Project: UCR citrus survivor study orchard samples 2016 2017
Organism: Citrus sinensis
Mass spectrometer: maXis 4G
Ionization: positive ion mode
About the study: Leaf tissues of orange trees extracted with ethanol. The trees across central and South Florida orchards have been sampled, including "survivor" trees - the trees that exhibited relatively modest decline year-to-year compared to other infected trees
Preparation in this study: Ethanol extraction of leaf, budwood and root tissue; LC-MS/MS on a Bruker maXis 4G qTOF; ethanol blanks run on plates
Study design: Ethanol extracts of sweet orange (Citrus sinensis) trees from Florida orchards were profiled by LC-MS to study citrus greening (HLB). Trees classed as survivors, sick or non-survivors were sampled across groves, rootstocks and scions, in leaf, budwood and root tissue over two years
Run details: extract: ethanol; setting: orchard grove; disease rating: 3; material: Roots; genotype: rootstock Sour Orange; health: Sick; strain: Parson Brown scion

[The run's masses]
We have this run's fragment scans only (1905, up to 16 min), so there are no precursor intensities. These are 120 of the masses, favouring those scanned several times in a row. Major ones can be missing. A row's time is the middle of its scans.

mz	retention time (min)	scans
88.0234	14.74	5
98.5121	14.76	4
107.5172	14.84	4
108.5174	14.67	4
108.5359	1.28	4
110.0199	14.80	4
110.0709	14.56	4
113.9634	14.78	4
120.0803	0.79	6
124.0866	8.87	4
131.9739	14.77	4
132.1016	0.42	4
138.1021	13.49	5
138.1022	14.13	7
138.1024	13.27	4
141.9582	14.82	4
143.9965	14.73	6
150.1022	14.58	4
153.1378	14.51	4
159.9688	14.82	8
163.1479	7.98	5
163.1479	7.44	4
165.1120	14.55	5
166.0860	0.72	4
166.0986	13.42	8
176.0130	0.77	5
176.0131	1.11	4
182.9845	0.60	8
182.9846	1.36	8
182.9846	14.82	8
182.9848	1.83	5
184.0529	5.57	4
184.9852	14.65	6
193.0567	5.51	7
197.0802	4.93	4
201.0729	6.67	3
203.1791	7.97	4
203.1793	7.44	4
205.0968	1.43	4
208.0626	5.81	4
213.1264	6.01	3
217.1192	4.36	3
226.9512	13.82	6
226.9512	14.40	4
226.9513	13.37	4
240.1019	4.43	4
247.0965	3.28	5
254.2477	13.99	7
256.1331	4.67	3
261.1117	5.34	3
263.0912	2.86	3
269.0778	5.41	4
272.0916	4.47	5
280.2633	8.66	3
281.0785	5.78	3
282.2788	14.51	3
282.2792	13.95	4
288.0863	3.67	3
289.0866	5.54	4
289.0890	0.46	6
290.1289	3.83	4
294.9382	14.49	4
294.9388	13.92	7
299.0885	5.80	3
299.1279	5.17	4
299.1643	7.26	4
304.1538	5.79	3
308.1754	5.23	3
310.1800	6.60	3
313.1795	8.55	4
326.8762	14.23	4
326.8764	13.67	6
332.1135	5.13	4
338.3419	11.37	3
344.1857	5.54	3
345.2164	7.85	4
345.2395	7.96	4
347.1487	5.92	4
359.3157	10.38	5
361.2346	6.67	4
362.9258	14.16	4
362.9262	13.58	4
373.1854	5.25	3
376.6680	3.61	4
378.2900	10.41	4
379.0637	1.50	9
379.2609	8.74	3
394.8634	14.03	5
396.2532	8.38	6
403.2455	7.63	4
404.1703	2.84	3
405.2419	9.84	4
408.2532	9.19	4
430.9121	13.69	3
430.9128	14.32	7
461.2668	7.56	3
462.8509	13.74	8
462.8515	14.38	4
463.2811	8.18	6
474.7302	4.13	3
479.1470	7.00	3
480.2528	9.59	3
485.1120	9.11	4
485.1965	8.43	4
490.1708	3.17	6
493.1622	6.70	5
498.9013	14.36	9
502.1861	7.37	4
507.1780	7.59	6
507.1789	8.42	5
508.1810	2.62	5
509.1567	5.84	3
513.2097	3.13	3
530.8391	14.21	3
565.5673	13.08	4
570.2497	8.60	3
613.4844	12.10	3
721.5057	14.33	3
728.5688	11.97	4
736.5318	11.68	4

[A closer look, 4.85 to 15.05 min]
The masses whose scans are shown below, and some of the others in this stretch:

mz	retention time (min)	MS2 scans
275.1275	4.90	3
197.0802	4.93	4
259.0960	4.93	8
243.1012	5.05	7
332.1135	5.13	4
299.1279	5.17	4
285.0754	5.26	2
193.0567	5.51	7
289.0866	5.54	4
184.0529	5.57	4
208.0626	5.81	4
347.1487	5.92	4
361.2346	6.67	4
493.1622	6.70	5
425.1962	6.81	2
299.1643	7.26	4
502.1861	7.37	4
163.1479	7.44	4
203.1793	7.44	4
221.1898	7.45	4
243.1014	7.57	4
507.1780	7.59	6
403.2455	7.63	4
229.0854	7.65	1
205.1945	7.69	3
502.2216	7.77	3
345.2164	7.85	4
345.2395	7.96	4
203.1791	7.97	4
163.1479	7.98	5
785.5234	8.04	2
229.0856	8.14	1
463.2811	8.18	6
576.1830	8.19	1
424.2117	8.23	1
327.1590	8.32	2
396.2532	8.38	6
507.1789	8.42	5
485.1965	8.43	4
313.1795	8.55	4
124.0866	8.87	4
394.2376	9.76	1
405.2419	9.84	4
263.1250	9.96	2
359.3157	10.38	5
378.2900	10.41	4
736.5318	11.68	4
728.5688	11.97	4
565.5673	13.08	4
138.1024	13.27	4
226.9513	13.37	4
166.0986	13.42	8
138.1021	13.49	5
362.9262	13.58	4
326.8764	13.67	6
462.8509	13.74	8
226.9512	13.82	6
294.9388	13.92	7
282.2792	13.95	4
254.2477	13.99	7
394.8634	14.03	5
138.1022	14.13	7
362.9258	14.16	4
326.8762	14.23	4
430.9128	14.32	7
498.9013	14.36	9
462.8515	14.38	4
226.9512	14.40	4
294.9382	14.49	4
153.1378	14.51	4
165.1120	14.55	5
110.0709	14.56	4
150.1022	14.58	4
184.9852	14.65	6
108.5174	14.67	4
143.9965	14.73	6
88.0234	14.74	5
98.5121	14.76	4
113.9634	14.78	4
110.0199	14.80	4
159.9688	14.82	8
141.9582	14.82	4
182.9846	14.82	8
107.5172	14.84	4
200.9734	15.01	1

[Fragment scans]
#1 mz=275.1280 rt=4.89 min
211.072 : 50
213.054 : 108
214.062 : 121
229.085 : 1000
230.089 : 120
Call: Ion C16H19O4+, likely [M+H]+ of C16H18O4; structure open. (p = 0.98). Class: Coumarins and derivatives.
Chance of each structure for C16H18O4 [M+H]+:
  CCOC(C)(C)C=Cc1cc2ccc(=O)oc2cc1O (in silico) (6%)
  CCOC(C)(C)C1Cc2cc3ccc(=O)oc3cc2O1 (in silico) (5%)
  CCOC1Cc2cc3ccc(=O)oc3cc2OC1(C)C (in silico) (3%)
  none of these (86%)

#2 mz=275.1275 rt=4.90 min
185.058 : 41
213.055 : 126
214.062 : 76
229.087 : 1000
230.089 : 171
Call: Ion C16H19O4+, likely [M+H]+ of C16H18O4; structure open. (p = 0.98). Class: Coumarins and derivatives.
Chance of each structure for C16H18O4 [M+H]+:
  CCOC(C)(C)C=Cc1cc2ccc(=O)oc2cc1O (in silico) (6%)
  CCOC(C)(C)C1Cc2cc3ccc(=O)oc3cc2O1 (in silico) (5%)
  CCOC1Cc2cc3ccc(=O)oc3cc2OC1(C)C (in silico) (3%)
  none of these (86%)

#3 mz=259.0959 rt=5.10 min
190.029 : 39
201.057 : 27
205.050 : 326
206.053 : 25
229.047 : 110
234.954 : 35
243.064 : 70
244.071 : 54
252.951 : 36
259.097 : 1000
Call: Ion formula C15H15O4+; adduct and structure open. (p = 0.99)

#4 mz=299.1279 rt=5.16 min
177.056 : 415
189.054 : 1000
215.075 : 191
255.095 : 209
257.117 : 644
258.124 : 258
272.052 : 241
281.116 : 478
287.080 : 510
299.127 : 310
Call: Ion formula C18H19O4+; adduct and structure open. (p = 0.98)

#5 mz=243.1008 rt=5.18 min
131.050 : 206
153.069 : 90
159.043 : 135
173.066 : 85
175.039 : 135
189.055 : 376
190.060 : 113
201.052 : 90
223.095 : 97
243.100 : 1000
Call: Ion formula C15H15O3+; adduct and structure open. (p = 0.99) Class: Coumarins and derivatives.

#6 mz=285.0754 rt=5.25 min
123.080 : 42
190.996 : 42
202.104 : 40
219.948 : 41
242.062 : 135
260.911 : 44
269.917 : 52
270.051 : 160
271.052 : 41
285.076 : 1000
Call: Best ion formula, uncertain: C16H13O5+.

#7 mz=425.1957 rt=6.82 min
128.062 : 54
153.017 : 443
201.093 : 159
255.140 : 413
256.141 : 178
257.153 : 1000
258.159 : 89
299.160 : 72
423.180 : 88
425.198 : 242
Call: Ion C25H29O6+, likely [M+H]+ of C25H28O6; structure open. A better scan would help confirm this. (p = 0.91).
Chance of each structure for C25H28O6 [M+H]+:
  Sigmoidin A, CC(C)=CCc1cc(C2CC(=O)c3c(O)cc(O)cc3O2)c(CC=C(C)C)c(O)c1O (25%)
  C=C(C)CCc1cc(C=CC(=O)c2c(O)cc(O)cc2O)c(CCC(=C)C)c(O)c1O (7%)
  none of these (68%)

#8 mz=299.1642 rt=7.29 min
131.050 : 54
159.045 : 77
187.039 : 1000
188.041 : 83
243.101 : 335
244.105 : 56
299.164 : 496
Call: Ion formula C19H23O3+; adduct and structure open. (p = 1.00)

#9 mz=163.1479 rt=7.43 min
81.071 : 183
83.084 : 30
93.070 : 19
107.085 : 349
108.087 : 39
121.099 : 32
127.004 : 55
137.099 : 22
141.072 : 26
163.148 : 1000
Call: Ion formula C12H19+; adduct and structure open. (p = 1.00)

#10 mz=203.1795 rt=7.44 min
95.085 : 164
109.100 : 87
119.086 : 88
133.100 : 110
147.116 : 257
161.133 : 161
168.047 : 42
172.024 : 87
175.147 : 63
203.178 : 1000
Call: Ion formula C15H23+; adduct and structure open. (p = 1.00)

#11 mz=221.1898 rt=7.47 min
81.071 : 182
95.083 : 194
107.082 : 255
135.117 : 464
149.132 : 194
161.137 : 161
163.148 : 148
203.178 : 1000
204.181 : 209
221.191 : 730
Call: Ion formula C15H25O+; adduct and structure open. (p = 1.00)

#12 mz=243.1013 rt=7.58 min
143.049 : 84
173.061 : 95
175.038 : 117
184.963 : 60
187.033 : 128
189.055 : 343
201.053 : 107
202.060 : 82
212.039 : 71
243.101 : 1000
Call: Ion formula C15H15O3+; adduct and structure open. (p = 0.99). Class: Coumarins and derivatives.
Chance of each structure for C15H16O4 [M+H-H2O]+:
  Auraptenol, C=C(C)C(O)Cc1c(OC)ccc2ccc(=O)oc12 (13%)
  none of these (87%)

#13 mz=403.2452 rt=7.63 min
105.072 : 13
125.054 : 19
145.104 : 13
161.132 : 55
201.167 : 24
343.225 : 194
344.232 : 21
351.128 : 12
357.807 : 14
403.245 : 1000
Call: Ion formula C22H36NaO5+; adduct and structure open. (p = 0.95)

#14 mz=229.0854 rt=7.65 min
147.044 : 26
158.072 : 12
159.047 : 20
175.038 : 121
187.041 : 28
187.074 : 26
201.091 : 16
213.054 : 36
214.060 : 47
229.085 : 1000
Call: Ion formula C14H13O3+; adduct and structure open. (p = 1.00)

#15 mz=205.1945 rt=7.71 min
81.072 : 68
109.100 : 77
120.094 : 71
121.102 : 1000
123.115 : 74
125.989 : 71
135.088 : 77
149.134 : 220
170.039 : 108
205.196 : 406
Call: Ion formula C15H25+; adduct and structure open. (p = 0.99)

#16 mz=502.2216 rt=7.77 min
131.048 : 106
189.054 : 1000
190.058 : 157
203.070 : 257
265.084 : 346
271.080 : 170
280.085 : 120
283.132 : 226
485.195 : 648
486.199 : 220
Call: Ion C30H32NO6+, likely [M+NH4]+ of C30H28O6; structure open. (p = 0.99) Class: Coumarins and derivatives.

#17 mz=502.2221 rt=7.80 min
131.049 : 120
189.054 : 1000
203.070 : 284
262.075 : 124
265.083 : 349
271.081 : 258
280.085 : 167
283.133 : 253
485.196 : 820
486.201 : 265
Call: Ion C30H32NO6+, likely [M+NH4]+ of C30H28O6; structure open. (p = 0.99)

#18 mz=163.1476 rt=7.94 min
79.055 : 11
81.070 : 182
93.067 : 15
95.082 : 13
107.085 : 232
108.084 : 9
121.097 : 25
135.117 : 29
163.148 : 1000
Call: Ion formula C12H19+; adduct and structure open. (p = 1.00)

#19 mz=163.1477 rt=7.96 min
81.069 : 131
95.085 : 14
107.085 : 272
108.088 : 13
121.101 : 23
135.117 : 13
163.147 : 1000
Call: Ion formula C12H19+; adduct and structure open. (p = 1.00)

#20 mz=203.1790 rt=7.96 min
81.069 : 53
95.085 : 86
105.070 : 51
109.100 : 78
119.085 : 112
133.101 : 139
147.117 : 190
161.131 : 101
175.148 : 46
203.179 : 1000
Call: Ion formula C15H23+; adduct and structure open. (p = 1.00)

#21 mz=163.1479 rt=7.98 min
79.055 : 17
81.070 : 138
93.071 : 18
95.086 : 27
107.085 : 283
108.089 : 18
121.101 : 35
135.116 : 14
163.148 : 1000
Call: Ion formula C12H19+; adduct and structure open. (p = 1.00)

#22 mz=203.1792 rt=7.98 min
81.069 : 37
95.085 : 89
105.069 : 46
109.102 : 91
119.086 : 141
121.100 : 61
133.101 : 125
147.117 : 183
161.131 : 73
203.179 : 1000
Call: Ion formula C15H23+; adduct and structure open. (p = 1.00)

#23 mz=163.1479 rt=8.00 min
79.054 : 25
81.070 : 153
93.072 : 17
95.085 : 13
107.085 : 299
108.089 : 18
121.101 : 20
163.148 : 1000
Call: Ion formula C12H19+; adduct and structure open. (p = 1.00)

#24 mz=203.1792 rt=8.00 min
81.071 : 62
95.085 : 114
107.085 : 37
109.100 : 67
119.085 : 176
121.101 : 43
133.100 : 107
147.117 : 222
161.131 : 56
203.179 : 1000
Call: Ion formula C15H23+; adduct and structure open. (p = 1.00)

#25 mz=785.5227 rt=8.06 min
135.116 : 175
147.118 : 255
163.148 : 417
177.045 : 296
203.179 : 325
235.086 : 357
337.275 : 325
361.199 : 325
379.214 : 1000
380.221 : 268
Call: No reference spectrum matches. No confident formula. Low-mass fragments fit 163.148 C12H19+, 147.118 C11H15+.

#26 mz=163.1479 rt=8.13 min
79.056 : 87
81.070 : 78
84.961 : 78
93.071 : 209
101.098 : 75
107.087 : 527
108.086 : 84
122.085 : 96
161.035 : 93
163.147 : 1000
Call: Ion formula C12H19+; adduct and structure open. (p = 0.90)

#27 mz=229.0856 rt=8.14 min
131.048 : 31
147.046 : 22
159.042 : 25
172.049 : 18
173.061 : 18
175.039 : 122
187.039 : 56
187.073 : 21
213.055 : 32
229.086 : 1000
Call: Ion formula C14H13O3+; adduct and structure open. (p = 1.00)

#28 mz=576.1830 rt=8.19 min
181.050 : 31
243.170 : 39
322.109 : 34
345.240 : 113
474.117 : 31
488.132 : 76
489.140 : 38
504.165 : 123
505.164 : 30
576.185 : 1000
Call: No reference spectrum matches. No confident formula.

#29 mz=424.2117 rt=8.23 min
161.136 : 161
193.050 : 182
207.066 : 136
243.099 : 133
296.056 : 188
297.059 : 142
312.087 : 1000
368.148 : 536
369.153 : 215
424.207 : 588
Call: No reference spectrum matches. No confident formula. Neutral losses: C4H8 to 368.148.

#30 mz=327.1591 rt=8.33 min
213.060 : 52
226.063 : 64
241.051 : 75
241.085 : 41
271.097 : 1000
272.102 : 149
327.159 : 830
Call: Ion formula C20H23O4+; adduct and structure open. (p = 0.99)

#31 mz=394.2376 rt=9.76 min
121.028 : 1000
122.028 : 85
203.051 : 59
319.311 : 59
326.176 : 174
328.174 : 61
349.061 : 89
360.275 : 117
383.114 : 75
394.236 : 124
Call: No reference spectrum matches. Formula candidates: C25H32NO3+, score 0.24. Neutral losses: C5H8 to 326.176.

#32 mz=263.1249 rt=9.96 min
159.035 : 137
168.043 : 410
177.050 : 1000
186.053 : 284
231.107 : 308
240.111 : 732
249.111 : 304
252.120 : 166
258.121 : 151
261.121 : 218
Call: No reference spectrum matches. No confident formula.

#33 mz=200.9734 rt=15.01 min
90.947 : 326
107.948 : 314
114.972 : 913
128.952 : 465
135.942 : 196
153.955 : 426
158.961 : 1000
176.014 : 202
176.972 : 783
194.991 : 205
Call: Likely inorganic or metal-containing ion. A better scan would help confirm this. (p = 0.78)

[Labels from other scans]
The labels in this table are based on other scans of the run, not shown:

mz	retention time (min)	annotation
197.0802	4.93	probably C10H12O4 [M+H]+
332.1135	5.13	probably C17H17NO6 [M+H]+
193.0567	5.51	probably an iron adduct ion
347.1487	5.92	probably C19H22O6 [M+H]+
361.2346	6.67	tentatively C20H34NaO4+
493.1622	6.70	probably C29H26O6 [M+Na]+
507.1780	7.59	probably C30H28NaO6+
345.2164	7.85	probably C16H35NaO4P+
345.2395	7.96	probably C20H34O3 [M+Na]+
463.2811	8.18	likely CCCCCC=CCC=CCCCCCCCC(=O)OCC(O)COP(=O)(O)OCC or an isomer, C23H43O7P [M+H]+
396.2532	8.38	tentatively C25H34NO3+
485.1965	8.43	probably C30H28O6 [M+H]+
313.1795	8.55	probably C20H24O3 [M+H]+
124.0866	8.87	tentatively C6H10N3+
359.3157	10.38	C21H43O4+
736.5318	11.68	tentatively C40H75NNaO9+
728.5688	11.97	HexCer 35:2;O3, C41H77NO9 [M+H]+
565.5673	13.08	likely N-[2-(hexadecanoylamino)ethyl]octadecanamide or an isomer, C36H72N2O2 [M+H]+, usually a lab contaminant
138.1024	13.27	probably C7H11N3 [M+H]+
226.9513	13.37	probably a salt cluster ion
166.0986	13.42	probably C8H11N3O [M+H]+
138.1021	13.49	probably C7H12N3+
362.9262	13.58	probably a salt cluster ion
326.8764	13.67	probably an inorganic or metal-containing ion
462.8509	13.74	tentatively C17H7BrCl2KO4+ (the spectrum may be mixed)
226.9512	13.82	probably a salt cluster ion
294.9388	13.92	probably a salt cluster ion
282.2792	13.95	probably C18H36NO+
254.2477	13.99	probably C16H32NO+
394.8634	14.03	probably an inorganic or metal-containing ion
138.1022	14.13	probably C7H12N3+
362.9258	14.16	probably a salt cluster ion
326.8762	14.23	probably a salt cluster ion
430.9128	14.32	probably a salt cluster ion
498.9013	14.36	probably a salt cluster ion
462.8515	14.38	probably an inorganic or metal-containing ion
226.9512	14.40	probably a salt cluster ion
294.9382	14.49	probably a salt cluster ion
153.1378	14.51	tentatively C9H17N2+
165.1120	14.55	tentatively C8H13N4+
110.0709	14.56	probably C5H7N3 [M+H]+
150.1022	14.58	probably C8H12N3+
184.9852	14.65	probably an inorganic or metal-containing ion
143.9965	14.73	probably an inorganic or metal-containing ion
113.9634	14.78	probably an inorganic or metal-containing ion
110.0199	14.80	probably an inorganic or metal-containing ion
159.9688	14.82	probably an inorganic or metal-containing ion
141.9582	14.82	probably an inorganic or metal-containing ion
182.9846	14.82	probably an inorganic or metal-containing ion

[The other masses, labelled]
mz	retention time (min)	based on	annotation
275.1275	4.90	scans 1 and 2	probably C16H18O4 [M+H]+
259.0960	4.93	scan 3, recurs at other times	C15H15O4+ (perhaps background, or a peak's tail)
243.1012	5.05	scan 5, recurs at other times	C15H15O3+ (perhaps background, or a peak's tail)
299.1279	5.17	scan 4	C18H19O4+
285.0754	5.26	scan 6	tentatively C16H13O5+
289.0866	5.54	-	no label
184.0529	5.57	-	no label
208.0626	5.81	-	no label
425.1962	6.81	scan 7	probably C25H28O6 [M+H]+
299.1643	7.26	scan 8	C19H23O3+
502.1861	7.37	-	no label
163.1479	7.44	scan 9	C12H19+
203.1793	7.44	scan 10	C15H23+
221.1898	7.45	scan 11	C15H25O+
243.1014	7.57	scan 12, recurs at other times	C15H15O3+ (perhaps background, or a peak's tail)
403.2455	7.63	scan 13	C22H36NaO5+
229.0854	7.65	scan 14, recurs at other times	C14H13O3+ (perhaps background, or a peak's tail)
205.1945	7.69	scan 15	C15H25+
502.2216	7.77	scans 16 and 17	probably C30H28O6 [M+NH4]+
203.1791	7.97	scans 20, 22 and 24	C15H23+
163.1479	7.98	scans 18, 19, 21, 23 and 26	C12H19+
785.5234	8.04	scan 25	no label
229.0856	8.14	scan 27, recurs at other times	C14H13O3+ (perhaps background, or a peak's tail)
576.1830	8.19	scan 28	no label
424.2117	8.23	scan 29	no label
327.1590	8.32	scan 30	C20H23O4+
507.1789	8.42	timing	probably [M+Na]+ of the molecule that gives 485.1965 (C30H28O6)
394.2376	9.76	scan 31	no label
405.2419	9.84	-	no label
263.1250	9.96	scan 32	no label
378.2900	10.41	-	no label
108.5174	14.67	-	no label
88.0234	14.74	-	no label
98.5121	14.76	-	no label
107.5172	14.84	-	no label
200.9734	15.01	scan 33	probably an inorganic or metal-containing ion

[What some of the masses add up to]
- At 8.43 min, 2 masses probably come from one molecule, C30H28O6: 485.1965 [M+H]+ and 507.1789 [M+Na]+.